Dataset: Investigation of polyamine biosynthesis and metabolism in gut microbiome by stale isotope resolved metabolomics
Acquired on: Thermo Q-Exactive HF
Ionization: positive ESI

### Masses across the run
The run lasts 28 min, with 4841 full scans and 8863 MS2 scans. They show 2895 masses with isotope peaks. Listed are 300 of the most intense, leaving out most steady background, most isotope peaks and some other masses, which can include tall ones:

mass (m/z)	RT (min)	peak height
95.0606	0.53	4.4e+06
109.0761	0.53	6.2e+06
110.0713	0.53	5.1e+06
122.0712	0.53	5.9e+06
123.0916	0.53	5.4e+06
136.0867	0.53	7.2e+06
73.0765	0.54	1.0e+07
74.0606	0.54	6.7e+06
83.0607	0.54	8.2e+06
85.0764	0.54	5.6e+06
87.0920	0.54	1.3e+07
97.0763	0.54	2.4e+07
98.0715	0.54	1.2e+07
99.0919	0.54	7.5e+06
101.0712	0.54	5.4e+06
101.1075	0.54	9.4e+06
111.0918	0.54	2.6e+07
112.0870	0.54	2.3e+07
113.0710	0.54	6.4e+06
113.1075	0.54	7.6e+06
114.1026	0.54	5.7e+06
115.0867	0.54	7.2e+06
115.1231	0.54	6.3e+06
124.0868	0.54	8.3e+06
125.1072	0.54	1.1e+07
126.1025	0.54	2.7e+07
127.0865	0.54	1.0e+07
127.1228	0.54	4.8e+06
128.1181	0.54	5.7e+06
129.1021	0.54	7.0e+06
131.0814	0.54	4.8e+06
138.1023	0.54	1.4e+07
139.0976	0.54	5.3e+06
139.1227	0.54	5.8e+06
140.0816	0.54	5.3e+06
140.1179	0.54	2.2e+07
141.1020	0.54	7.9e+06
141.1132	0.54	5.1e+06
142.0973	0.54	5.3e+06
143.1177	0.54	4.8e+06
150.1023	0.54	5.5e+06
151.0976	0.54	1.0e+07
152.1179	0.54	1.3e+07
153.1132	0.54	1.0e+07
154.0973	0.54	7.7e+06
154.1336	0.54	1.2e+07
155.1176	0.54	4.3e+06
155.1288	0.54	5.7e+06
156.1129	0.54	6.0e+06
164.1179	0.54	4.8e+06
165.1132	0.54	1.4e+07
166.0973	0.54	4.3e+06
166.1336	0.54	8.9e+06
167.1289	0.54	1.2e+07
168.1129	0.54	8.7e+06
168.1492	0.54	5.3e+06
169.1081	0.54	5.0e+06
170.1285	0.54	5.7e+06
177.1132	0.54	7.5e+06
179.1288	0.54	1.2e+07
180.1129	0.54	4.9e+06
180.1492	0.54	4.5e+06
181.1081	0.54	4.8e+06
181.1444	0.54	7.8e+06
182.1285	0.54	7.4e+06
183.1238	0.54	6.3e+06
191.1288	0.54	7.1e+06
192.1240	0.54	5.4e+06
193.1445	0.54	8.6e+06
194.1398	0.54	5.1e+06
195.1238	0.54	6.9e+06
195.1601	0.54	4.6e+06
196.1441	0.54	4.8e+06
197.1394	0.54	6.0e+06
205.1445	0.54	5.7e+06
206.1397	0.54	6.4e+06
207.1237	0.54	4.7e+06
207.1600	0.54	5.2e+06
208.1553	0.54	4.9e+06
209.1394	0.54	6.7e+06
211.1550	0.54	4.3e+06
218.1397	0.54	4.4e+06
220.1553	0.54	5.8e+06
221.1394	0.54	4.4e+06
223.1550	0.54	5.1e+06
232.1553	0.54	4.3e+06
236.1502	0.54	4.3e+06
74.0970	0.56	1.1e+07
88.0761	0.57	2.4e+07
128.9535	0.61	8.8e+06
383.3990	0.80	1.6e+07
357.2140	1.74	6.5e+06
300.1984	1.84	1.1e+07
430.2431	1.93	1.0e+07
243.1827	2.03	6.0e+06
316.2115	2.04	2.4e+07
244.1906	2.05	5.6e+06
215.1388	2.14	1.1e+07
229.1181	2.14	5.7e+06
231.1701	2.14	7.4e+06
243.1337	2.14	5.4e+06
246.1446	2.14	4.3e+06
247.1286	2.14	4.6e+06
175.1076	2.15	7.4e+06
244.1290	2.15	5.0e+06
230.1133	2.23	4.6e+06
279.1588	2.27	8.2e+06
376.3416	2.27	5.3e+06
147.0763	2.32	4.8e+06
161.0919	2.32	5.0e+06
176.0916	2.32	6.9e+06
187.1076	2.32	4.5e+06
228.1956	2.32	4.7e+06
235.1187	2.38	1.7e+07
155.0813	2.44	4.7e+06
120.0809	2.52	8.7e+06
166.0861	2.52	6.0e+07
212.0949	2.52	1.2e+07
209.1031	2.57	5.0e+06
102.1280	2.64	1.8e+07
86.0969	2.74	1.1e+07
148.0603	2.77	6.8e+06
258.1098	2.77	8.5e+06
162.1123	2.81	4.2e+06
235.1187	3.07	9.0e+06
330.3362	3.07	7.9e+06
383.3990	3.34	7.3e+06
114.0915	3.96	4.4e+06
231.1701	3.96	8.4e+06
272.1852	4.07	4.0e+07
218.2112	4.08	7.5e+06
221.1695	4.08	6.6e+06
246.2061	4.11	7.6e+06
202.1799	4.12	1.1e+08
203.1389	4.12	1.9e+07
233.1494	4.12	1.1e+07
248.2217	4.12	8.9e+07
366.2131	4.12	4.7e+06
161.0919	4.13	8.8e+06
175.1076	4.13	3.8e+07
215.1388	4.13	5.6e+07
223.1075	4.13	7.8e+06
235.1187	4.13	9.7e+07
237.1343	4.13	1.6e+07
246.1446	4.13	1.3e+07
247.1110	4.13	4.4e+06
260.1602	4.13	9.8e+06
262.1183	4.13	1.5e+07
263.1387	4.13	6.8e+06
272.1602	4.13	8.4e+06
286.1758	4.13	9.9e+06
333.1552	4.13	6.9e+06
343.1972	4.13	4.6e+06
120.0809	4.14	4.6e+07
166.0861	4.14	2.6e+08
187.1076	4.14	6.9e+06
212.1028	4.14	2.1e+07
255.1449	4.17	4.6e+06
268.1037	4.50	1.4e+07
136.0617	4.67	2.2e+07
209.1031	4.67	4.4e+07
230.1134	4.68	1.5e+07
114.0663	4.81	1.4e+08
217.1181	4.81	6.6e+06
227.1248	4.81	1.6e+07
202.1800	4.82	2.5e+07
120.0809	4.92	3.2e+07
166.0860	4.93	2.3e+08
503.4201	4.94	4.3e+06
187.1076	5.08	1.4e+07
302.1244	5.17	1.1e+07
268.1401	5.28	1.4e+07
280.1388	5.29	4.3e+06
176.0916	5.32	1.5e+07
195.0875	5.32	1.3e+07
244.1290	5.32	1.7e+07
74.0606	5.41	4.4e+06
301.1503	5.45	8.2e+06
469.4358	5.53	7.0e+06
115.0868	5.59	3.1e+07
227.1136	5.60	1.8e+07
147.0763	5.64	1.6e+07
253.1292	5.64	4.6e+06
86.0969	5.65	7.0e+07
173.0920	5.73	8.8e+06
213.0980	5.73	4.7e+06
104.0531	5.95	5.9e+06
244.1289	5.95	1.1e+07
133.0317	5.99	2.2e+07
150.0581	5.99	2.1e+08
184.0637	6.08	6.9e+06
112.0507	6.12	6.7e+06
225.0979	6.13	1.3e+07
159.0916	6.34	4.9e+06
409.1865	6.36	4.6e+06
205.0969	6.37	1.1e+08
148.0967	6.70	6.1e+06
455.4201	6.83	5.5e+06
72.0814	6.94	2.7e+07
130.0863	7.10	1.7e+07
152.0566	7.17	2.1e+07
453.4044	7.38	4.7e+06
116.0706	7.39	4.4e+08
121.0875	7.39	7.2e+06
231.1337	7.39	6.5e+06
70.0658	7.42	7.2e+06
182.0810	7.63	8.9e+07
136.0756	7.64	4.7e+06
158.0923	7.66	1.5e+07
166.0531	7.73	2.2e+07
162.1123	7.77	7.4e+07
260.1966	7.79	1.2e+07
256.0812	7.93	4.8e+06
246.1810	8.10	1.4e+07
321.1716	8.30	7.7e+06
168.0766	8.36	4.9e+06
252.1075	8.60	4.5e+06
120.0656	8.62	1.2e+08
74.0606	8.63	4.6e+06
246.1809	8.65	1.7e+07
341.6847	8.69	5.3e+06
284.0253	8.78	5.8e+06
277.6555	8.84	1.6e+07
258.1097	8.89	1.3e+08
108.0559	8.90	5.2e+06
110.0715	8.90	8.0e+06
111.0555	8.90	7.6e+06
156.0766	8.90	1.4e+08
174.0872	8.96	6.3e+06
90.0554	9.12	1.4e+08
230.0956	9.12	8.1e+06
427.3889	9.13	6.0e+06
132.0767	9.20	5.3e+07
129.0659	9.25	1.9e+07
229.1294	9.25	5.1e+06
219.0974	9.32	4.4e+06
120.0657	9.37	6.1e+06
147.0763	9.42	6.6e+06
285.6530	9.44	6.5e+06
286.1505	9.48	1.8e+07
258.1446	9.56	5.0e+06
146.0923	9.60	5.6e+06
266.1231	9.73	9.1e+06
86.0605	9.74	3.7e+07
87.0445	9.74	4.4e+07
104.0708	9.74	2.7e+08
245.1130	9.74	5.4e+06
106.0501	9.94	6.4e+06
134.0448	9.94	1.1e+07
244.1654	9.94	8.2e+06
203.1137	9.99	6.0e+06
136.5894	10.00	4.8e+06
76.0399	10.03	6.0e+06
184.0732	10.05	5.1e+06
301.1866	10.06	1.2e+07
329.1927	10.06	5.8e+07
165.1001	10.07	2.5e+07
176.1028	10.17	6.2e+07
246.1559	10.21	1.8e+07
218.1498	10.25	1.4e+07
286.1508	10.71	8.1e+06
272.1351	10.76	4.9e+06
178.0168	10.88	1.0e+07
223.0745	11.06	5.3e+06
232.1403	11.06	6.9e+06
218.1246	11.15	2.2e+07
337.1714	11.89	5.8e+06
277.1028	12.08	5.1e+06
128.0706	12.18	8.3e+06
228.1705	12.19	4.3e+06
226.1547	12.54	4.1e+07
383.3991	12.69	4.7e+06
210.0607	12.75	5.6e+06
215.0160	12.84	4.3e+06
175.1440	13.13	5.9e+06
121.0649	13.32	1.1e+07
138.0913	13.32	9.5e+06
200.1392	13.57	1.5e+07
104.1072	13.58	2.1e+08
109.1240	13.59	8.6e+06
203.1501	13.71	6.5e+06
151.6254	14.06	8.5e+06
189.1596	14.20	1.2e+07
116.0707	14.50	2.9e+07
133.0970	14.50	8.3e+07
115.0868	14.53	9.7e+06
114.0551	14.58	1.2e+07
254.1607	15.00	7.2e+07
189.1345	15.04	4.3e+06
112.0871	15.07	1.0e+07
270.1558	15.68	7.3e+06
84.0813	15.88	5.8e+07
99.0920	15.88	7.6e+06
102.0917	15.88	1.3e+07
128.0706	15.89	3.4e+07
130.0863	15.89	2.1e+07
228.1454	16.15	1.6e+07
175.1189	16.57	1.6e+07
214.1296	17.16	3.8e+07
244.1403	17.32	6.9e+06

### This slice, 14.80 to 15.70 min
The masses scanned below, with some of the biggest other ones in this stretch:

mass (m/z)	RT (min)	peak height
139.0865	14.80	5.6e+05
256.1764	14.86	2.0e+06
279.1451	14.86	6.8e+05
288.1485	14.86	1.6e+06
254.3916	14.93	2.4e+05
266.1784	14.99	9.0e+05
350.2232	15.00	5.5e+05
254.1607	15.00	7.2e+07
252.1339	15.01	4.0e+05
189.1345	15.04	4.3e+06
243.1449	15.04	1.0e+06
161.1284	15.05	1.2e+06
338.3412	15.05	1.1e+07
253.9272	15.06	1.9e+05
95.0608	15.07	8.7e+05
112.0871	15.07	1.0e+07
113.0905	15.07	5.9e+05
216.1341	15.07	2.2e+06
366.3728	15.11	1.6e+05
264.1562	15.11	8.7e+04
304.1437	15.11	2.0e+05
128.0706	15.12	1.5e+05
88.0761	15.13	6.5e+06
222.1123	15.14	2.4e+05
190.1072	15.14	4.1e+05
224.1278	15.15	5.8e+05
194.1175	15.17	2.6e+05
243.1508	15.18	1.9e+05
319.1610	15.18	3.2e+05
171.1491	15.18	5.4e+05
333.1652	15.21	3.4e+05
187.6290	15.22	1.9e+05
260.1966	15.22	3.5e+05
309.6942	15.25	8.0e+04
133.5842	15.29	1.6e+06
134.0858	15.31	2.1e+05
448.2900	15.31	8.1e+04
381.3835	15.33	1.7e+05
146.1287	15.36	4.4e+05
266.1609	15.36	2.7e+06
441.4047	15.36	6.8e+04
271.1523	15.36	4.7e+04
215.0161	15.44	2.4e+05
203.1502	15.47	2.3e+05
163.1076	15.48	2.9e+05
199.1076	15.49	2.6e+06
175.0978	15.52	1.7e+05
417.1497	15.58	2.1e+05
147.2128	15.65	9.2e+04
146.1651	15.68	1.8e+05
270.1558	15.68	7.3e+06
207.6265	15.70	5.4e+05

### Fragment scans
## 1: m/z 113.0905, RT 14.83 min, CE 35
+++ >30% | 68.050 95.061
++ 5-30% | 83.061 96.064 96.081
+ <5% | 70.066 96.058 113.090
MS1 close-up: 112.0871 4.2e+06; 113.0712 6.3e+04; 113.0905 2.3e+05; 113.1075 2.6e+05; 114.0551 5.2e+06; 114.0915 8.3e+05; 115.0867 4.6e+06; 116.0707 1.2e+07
[M+H]+ of C5H9N3; best candidate, uncertain: Histamine, NCCc1c[nH]cn1. The selected precursor is its M+1 isotope peak. The spectrum may be mixed.

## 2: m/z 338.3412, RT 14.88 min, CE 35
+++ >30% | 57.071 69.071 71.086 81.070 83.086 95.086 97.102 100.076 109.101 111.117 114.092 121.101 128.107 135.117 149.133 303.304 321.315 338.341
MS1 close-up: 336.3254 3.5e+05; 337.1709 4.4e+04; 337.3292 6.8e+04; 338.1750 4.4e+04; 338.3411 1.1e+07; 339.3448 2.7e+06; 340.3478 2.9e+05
The ion is C22H44NO+.
Fragment ions: 57.071 C4H9+ | 69.071 C5H9+ | 71.086 C5H11+ | 81.070 C6H9+ | 83.086 C6H11+ | 95.086 C7H11+ | 97.102 C7H13+ | 100.076 C5H10NO+ | 109.101 C8H13+ | 111.117 C8H15+ | 114.092 C6H12NO+ | 121.101 C9H13+ | 128.107 C7H14NO+ | 135.117 C10H15+ | 149.133 C11H17+ | 303.304 C22H39+ (H2O + NH3 lost) | 321.315 C22H41O+ (NH3 lost) | 338.341 C22H44NO+ precursor

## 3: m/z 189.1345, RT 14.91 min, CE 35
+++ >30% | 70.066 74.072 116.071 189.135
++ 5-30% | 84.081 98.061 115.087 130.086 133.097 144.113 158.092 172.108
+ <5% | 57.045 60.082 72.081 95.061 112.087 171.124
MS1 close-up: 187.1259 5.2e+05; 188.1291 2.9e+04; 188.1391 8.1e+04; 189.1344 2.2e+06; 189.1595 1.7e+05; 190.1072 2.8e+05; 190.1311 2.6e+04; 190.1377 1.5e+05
[M+H]+, C7H16N4O2, CNC(=N)NCCCC(N)C(=O)O, Targinine [level 2].
Fragment ions: 57.045 C2H5N2+ | 70.066 C4H8N+ | 72.081 C4H10N+ | 112.087 C5H10N3+ (C2H7NO2 lost) | 115.087 C5H11N2O+ (C2H6N2O lost) | 116.071 C5H10NO2+ (C2H7N3 lost) | 133.097 C5H13N2O2+ (C2H4N2 lost) | 144.113 C6H14N3O+ (CH3NO lost) | 158.092 C6H12N3O2+ (CH5N lost) | 171.124 C7H15N4O+ (H2O lost) | 172.108 C7H14N3O2+ (NH3 lost) | 189.135 C7H17N4O2+ precursor

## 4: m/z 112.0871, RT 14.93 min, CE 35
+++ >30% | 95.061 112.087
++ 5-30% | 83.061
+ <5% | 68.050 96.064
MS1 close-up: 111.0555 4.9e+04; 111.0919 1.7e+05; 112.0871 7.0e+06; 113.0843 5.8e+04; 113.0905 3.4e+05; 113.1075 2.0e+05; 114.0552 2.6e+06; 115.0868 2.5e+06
Histamine, NCCc1c[nH]cn1; C5H9N3, [M+H]+. No standard was run. Likely class: Organonitrogen compounds.
Fragment ions: 83.061 C4H7N2+ (CH3N lost) | 95.061 C5H7N2+ (NH3 lost) | 112.087 C5H10N3+ precursor
Chance of each structure for C5H9N3 [M+H]+: Histamine, NCCc1c[nH]cn1 0.97 | something else 0.03

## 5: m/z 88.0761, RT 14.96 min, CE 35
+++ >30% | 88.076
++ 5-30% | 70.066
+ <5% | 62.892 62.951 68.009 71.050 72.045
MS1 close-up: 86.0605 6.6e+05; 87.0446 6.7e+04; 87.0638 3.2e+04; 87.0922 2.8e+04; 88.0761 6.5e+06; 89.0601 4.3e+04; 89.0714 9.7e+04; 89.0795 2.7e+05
The ion is C4H10NO+.
Fragment ions: 70.066 C4H8N+ (H2O lost) | 71.050 C4H7O+ (NH3 lost) | 72.045 C3H6NO+ (CH4 lost) | 88.076 C4H10NO+ precursor
Chance of each structure for C4H9NO [M+H]+: 3-methylazetidin-2-ol, CC1CNC1O 0.05 | 3-aminobut-3-en-2-ol, C=C(N)C(C)O 0.05 | 2-(1-Aziridinyl)ethanol, OCCN1CC1 0.05 | 2-aminobut-3-en-2-ol, C=CC(C)(N)O 0.04 | something else 0.81

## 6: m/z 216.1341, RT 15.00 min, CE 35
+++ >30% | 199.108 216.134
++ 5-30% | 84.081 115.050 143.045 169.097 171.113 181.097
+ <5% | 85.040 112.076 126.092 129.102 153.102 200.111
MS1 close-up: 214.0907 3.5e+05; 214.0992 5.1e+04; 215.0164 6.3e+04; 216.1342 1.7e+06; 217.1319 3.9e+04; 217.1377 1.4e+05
The ion is C9H18N3O3+. Likely class: Carboxylic acids and derivatives.
Fragment ions: 84.081 C5H10N+ | 85.040 C3H5N2O+ | 115.050 C4H7N2O2+ | 129.102 C6H13N2O+ (C3H5NO2 lost) | 143.045 C5H7N2O3+ (C4H11N lost) | 169.097 C8H13N2O2+ (CH5NO lost) | 171.113 C8H15N2O2+ (CH3NO lost) | 181.097 C9H13N2O2+ (H2O + NH3 lost) | 199.108 C9H15N2O3+ (NH3 lost) | 216.134 C9H18N3O3+ precursor

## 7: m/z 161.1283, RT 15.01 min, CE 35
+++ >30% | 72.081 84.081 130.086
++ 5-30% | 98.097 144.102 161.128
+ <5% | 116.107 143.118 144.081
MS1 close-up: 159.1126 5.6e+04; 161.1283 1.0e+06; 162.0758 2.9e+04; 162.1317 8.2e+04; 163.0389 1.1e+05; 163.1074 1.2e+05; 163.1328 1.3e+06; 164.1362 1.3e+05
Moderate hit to N-Methyllysine, CNCCCCC(N)C(=O)O; C7H16N2O2 as [M+H]+. The formula is firmer than the structure. Class: Organic acids and derivatives / Carboxylic acids and derivatives.
Fragment ions: 84.081 C5H10N+ (C2H7NO2 lost) | 98.097 C6H12N+ (CH5NO2 lost) | 116.107 C6H14NO+ (CH3NO lost) | 130.086 C6H12NO2+ (CH5N lost) | 143.118 C7H15N2O+ (H2O lost) | 144.102 C7H14NO2+ (NH3 lost) | 161.128 C7H17N2O2+ precursor

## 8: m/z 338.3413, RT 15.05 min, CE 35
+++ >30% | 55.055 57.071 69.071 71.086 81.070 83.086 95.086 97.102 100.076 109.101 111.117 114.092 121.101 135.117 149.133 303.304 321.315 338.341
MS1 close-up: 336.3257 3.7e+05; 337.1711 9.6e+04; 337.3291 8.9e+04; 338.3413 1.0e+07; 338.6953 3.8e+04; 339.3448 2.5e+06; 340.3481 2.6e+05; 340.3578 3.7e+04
The ion is C22H44NO+. Likely class: Fatty Acyls.
Fragment ions: 55.055 C4H7+ | 57.071 C4H9+ | 69.071 C5H9+ | 71.086 C5H11+ | 81.070 C6H9+ | 83.086 C6H11+ | 95.086 C7H11+ | 97.102 C7H13+ | 100.076 C5H10NO+ | 109.101 C8H13+ | 111.117 C8H15+ | 114.092 C6H12NO+ | 121.101 C9H13+ | 135.117 C10H15+ | 149.133 C11H17+ | 303.304 C22H39+ (H2O + NH3 lost) | 321.315 C22H41O+ (NH3 lost) | 338.341 C22H44NO+ precursor

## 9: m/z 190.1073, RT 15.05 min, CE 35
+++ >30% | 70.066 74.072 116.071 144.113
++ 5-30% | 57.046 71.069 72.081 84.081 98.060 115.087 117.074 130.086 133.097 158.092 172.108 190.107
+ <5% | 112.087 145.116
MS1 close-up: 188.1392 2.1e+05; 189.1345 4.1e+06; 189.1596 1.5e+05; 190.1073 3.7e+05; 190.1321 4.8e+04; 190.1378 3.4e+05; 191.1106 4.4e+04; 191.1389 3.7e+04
The ion is C8H16NO4+. Likely class: Carboxylic acids and derivatives.
Fragment ions: 70.066 C4H8N+ | 72.081 C4H10N+ | 84.081 C5H10N+ | 98.060 C5H8NO+ (C3H8O3 lost) | 116.071 C5H10NO2+ (C3H6O2 lost) | 130.086 C6H12NO2+ (C2H4O2 lost) | 190.107 C8H16NO4+ precursor

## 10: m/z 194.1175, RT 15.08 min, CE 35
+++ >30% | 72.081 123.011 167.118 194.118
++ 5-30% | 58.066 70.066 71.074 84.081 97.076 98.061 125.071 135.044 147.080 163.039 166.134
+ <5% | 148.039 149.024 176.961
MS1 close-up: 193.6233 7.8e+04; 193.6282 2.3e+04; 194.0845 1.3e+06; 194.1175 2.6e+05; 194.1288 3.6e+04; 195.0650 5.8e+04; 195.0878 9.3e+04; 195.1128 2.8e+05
The ion is C11H16NO2+.
Fragment ions: 58.066 C3H8N+ | 70.066 C4H8N+ | 72.081 C4H10N+ | 84.081 C5H10N+ | 98.061 C5H8NO+ (C6H8O lost) | 135.044 C8H7O2+ (C3H9N lost) | 147.080 C10H11O+ (CH5NO lost) | 194.118 C11H16NO2+ precursor
Chance of each structure for C11H15NO2 [M+H]+: 3,4-Methylenedioxy-N-methylamphetamine (MDMA), CNC(C)Cc1ccc2c(c1)OCO2 0.27 | 1,3-Benzodioxolylbutanamine, CCC(N)Cc1ccc2c(c1)OCO2 0.06 | something else 0.67

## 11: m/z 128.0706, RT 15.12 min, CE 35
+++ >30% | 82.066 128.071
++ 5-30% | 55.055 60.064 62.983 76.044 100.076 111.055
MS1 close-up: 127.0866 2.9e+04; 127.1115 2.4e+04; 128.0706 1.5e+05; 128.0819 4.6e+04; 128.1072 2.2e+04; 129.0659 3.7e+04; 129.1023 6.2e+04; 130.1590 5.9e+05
The ion is C6H10NO2+.
Fragment ions: 55.055 C4H7+ (C2H3NO2 lost) | 82.066 C5H8N+ (CH2O2 lost) | 100.076 C5H10NO+ (CO lost) | 128.071 C6H10NO2+ precursor
Chance of each structure: O=C(O)C1=NCCCC1 as [M+H]+ 0.08 | Isoguvacine, O=C(O)C1=CCNCC1 as [M+H]+ 0.07 | O=C(O)C1CCC(O)CN1 as [M+H-H2O]+ 0.04 | 4-Methylene-proline, C=C1CNC(C(=O)O)C1 as [M+H]+ 0.04 | something else 0.77

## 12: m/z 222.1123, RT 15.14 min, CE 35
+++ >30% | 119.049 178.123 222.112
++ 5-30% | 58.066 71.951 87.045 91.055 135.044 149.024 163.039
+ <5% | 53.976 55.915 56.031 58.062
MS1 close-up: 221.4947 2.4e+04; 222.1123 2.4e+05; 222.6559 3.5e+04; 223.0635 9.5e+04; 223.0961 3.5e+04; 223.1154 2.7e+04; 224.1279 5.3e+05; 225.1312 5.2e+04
The ion is C12H16NO3+.
Fragment ions: 58.066 C3H8N+ | 87.045 C4H7O2+ | 91.055 C7H7+ | 119.049 C8H7O+ | 135.044 C8H7O2+ (C4H9NO lost) | 149.024 C8H5O3+ (C4H11N lost) | 163.039 C9H7O3+ (C3H9N lost) | 178.123 C11H16NO+ (CO2 lost) | 222.112 C12H16NO3+ precursor
Chance of each structure for C12H16NO3 [M]+: C[N+](C)(C)CC(=O)c1ccc(C(=O)O)cc1 (in silico) 0.09 | C[N+](C)(C)C(C(=O)O)C(=O)c1ccccc1 (in silico) 0.07 | something else 0.84

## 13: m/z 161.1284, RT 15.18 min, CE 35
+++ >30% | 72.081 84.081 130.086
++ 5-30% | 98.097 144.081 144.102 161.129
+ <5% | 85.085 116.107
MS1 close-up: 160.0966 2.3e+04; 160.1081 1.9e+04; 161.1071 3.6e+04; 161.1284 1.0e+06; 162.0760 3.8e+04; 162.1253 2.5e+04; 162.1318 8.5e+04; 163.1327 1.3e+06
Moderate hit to N-Methyllysine, CNCCCCC(N)C(=O)O; C7H16N2O2 as [M+H]+. The formula is firmer than the structure. Belongs to Organic acids and derivatives / Carboxylic acids and derivatives.
Fragment ions: 84.081 C5H10N+ (C2H7NO2 lost) | 98.097 C6H12N+ (CH5NO2 lost) | 116.107 C6H14NO+ (CH3NO lost) | 130.086 C6H12NO2+ (CH5N lost) | 144.102 C7H14NO2+ (NH3 lost) | 161.129 C7H17N2O2+ precursor

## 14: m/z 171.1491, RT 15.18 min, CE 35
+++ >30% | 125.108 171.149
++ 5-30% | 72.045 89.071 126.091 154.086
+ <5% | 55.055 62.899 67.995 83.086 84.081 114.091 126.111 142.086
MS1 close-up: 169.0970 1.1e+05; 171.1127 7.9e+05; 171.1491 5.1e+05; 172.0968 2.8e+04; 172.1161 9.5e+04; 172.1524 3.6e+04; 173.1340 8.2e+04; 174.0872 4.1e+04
C9H19N2O+; most likely C9H18N2O as [M+H]+. No structure assigned. The spectrum may be mixed.
Fragment ions: 72.045 C3H6NO+ (C6H13N lost) | 83.086 C6H11+ (C3H8N2O lost) | 89.071 C3H9N2O+ (C6H10 lost) | 125.108 C7H13N2+ (C2H6O lost) | 126.091 C7H12NO+ (C2H7N lost) | 171.149 C9H19N2O+ precursor

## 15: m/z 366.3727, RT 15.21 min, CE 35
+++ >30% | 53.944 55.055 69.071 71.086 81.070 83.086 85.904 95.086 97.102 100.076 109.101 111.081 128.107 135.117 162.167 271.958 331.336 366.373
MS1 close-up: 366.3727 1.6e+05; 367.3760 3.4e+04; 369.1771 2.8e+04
Tentative composition C24H48NO+.
Fragment ions: 55.055 C4H7+ | 69.071 C5H9+ | 71.086 C5H11+ | 81.070 C6H9+ | 83.086 C6H11+ | 95.086 C7H11+ | 97.102 C7H13+ | 100.076 C5H10NO+ | 109.101 C8H13+ | 111.081 C7H11O+ | 128.107 C7H14NO+ | 135.117 C10H15+ | 331.336 C24H43+ (H2O + NH3 lost) | 366.373 C24H48NO+ precursor

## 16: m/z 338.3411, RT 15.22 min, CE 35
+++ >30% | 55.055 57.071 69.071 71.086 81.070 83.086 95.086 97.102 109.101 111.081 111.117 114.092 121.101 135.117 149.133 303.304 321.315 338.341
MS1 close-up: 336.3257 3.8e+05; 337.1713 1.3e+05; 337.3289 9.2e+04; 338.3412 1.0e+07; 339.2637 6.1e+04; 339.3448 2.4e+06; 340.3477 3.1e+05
The ion is C22H44NO+. Likely class: Fatty Acyls.
Fragment ions: 55.055 C4H7+ | 57.071 C4H9+ | 69.071 C5H9+ | 71.086 C5H11+ | 81.070 C6H9+ | 83.086 C6H11+ | 95.086 C7H11+ | 97.102 C7H13+ | 109.101 C8H13+ | 111.081 C7H11O+ | 111.117 C8H15+ | 114.092 C6H12NO+ | 121.101 C9H13+ | 135.117 C10H15+ | 149.133 C11H17+ | 303.304 C22H39+ (H2O + NH3 lost) | 321.315 C22H41O+ (NH3 lost) | 338.341 C22H44NO+ precursor

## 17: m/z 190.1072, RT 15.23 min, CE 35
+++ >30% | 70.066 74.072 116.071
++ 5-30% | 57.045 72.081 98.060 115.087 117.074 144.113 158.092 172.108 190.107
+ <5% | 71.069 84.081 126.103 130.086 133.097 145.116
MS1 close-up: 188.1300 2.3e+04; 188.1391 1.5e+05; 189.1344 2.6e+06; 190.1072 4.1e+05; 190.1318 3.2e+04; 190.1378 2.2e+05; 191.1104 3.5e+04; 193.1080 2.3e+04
The ion is C8H16NO4+. Likely class: Carboxylic acids and derivatives.
Fragment ions: 70.066 C4H8N+ | 72.081 C4H10N+ | 84.081 C5H10N+ | 98.060 C5H8NO+ (C3H8O3 lost) | 116.071 C5H10NO2+ (C3H6O2 lost) | 130.086 C6H12NO2+ (C2H4O2 lost) | 190.107 C8H16NO4+ precursor

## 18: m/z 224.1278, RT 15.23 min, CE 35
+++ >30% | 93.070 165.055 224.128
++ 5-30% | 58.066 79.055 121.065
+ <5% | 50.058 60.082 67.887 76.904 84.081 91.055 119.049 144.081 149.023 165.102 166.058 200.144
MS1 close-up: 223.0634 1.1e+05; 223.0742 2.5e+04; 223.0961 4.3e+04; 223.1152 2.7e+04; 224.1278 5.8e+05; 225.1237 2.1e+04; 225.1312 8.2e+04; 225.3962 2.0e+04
The ion is C12H18NO3+.
Fragment ions: 58.066 C3H8N+ | 60.082 C3H10N+ | 79.055 C6H7+ | 91.055 C7H7+ | 93.070 C7H9+ | 119.049 C8H7O+ | 121.065 C8H9O+ | 165.055 C9H9O3+ (C3H9N lost) | 224.128 C12H18NO3+ precursor
Chance of each structure for C12H18NO3 [M]+: tyrosine betaine, C[N+](C)(C)C(Cc1ccc(O)cc1)C(=O)O 0.10 | C[N+](C)(C)CC(OC(=O)O)c1ccccc1 (in silico) 0.05 | something else 0.85

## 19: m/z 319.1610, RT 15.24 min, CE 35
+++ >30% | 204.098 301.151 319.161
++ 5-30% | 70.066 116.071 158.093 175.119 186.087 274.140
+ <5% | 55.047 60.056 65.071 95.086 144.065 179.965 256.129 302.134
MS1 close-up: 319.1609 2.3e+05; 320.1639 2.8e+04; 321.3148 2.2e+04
C12H23N4O6+; most likely C12H22N4O6 as [M+H]+. No structure assigned. Likely class: Carboxylic acids and derivatives.
Fragment ions: 70.066 C4H8N+ | 95.086 C7H11+ | 116.071 C5H10NO2+ | 144.065 C6H10NO3+ | 158.093 C6H12N3O2+ | 175.119 C6H15N4O2+ | 186.087 C7H12N3O3+ | 204.098 C7H14N3O4+ | 256.129 C11H18N3O4+ (CH5NO2 lost) | 274.140 C11H20N3O5+ (CH3NO lost) | 301.151 C12H21N4O5+ (H2O lost) | 319.161 C12H23N4O6+ precursor
Chance of each structure for C12H22N4O6 [M+H]+: Imidazolone A, NC(CCCN=C1NC(=O)C(CC(O)C(O)CO)N1)C(=O)O 0.32 | NC1=NC(CC(O)C(O)CO)C(=O)N1CCCC(N)C(=O)O 0.09 | N=C1NC(=O)C(CC(O)C(O)CO)N1CCCC(N)C(=O)O 0.07 | CC1(O)NC(=NCCCC(N)C(=O)O)NC(C)(C(=O)O)C1O 0.04 | something else 0.48

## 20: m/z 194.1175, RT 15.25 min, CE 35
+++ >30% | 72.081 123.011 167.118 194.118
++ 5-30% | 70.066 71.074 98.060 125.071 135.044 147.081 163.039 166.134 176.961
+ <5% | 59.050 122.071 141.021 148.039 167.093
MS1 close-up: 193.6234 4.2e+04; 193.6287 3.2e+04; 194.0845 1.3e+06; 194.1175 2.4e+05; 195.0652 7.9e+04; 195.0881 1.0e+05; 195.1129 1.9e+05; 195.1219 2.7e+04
The ion is C11H16NO2+.
Fragment ions: 70.066 C4H8N+ | 72.081 C4H10N+ | 98.060 C5H8NO+ (C6H8O lost) | 135.044 C8H7O2+ (C3H9N lost) | 147.081 C10H11O+ (CH5NO lost) | 194.118 C11H16NO2+ precursor
Chance of each structure for C11H15NO2 [M+H]+: 3,4-Methylenedioxy-N-methylamphetamine (MDMA), CNC(C)Cc1ccc2c(c1)OCO2 0.27 | 1,3-Benzodioxolylbutanamine, CCC(N)Cc1ccc2c(c1)OCO2 0.06 | something else 0.67

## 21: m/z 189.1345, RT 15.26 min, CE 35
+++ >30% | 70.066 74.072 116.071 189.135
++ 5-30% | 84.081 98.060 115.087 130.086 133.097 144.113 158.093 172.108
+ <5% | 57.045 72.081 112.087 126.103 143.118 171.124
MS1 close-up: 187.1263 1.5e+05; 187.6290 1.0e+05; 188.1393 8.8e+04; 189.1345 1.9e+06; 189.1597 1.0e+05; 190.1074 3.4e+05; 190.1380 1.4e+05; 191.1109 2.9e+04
[M+H]+, C7H16N4O2, CNC(=N)NCCCC(N)C(=O)O, Targinine [level 2]. Class: Carboxylic acids and derivatives.
Fragment ions: 57.045 C2H5N2+ | 70.066 C4H8N+ | 72.081 C4H10N+ | 112.087 C5H10N3+ (C2H7NO2 lost) | 115.087 C5H11N2O+ (C2H6N2O lost) | 116.071 C5H10NO2+ (C2H7N3 lost) | 126.103 C6H12N3+ (CH5NO2 lost) | 133.097 C5H13N2O2+ (C2H4N2 lost) | 144.113 C6H14N3O+ (CH3NO lost) | 158.093 C6H12N3O2+ (CH5N lost) | 171.124 C7H15N4O+ (H2O lost) | 172.108 C7H14N3O2+ (NH3 lost) | 189.135 C7H17N4O2+ precursor

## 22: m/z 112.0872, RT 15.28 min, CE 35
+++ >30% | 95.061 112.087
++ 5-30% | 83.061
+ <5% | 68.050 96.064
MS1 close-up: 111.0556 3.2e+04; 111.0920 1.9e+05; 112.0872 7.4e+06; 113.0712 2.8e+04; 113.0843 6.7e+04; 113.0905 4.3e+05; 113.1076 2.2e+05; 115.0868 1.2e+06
Histamine, NCCc1c[nH]cn1; C5H9N3, [M+H]+. No standard was run. Likely class: Organonitrogen compounds.
Fragment ions: 83.061 C4H7N2+ (CH3N lost) | 95.061 C5H7N2+ (NH3 lost) | 112.087 C5H10N3+ precursor
Chance of each structure for C5H9N3 [M+H]+: Histamine, NCCc1c[nH]cn1 0.97 | something else 0.03

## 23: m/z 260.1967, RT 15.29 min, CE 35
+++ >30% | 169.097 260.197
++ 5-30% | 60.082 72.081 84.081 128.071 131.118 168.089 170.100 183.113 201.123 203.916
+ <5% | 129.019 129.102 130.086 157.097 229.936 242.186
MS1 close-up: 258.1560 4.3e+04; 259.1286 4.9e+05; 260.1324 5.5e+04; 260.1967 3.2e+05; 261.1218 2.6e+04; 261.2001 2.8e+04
Neutral losses: C3H9N to 201.123. Small ions: 157.097 C7H13N2O2+, 131.118 C6H15N2O+, 129.102 C6H13N2O+, 128.071 C6H10NO2+, 84.081 C5H10N+, 72.081 C4H10N+. Often a marker: 84.081 (lysine or pipecolate immonium); isomers are possible.

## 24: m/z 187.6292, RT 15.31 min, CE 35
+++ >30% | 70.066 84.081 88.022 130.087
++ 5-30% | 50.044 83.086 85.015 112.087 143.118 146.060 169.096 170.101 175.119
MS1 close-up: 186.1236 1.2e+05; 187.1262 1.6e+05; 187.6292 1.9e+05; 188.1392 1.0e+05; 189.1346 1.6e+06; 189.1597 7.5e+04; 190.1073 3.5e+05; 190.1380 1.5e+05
No confident match or formula. The spectrum may be mixed.

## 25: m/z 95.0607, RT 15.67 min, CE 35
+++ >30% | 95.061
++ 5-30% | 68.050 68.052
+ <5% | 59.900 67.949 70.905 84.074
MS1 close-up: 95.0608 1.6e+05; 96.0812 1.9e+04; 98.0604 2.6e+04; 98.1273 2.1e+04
This mass peaks at the same time as that of scan 4, and the two masses fit one molecule, C5H9N3, as [M+H]+ there and [M+H-NH3]+ here. Going by this scan only: Neutral losses: HCN to 68.050. Small ions: 68.050 C4H6N+.

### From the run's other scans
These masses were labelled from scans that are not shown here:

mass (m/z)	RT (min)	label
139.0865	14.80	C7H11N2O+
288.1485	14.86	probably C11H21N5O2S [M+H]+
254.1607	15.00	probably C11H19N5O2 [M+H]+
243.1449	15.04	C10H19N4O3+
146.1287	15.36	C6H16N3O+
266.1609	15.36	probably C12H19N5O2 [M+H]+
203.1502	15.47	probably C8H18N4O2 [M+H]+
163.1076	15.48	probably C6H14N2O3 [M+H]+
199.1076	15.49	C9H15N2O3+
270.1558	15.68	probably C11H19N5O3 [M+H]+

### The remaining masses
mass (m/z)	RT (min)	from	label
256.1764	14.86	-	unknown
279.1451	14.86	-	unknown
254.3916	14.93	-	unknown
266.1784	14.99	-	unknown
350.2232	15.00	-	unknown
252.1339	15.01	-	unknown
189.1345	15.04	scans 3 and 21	putatively Targinine, C7H16N4O2 [M+H]+
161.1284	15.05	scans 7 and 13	tentatively N-Methyllysine or an isomer, C7H16N2O2 [M+H]+
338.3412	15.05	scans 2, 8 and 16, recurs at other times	C22H44NO+ (perhaps background, or a peak's tail)
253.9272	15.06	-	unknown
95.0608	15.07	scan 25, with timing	probably [M+H-NH3]+ of the molecule that gives 112.0871 (Histamine)
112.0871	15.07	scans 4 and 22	Histamine, C5H9N3 [M+H]+
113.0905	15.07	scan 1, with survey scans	probably an isotope peak of 112.0871
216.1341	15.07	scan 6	C9H18N3O3+
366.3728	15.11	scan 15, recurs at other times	tentatively C24H48NO+ (perhaps background, or a peak's tail)
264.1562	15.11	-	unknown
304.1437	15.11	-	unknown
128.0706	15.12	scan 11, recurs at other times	C6H10NO2+ (perhaps background, or a peak's tail)
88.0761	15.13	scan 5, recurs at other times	C4H10NO+ (perhaps background, or a peak's tail)
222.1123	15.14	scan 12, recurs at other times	C12H16NO3+ (perhaps background, or a peak's tail)
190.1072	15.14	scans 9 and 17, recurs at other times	C8H16NO4+ (perhaps background, or a peak's tail)
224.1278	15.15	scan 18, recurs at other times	C12H18NO3+ (perhaps background, or a peak's tail)
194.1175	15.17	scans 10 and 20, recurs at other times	C11H16NO2+ (perhaps background, or a peak's tail)
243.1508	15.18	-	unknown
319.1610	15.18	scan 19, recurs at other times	probably C12H22N4O6 [M+H]+ (perhaps background, or a peak's tail)
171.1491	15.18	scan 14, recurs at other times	probably C9H18N2O [M+H]+ (the spectrum may be mixed) (perhaps background, or a peak's tail)
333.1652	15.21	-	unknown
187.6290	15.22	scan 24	unknown
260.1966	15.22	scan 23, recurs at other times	unknown (perhaps background, or a peak's tail)
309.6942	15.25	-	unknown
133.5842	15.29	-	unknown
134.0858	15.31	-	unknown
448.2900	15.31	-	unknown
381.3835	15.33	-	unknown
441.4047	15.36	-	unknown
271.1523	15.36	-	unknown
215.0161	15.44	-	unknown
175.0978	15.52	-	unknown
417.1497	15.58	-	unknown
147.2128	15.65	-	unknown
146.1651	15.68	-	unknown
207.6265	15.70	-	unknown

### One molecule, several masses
- At 15.07 min, 2 masses probably come from one molecule, Histamine (C5H9N3): 112.0871 [M+H]+ and 95.0608 [M+H-NH3]+.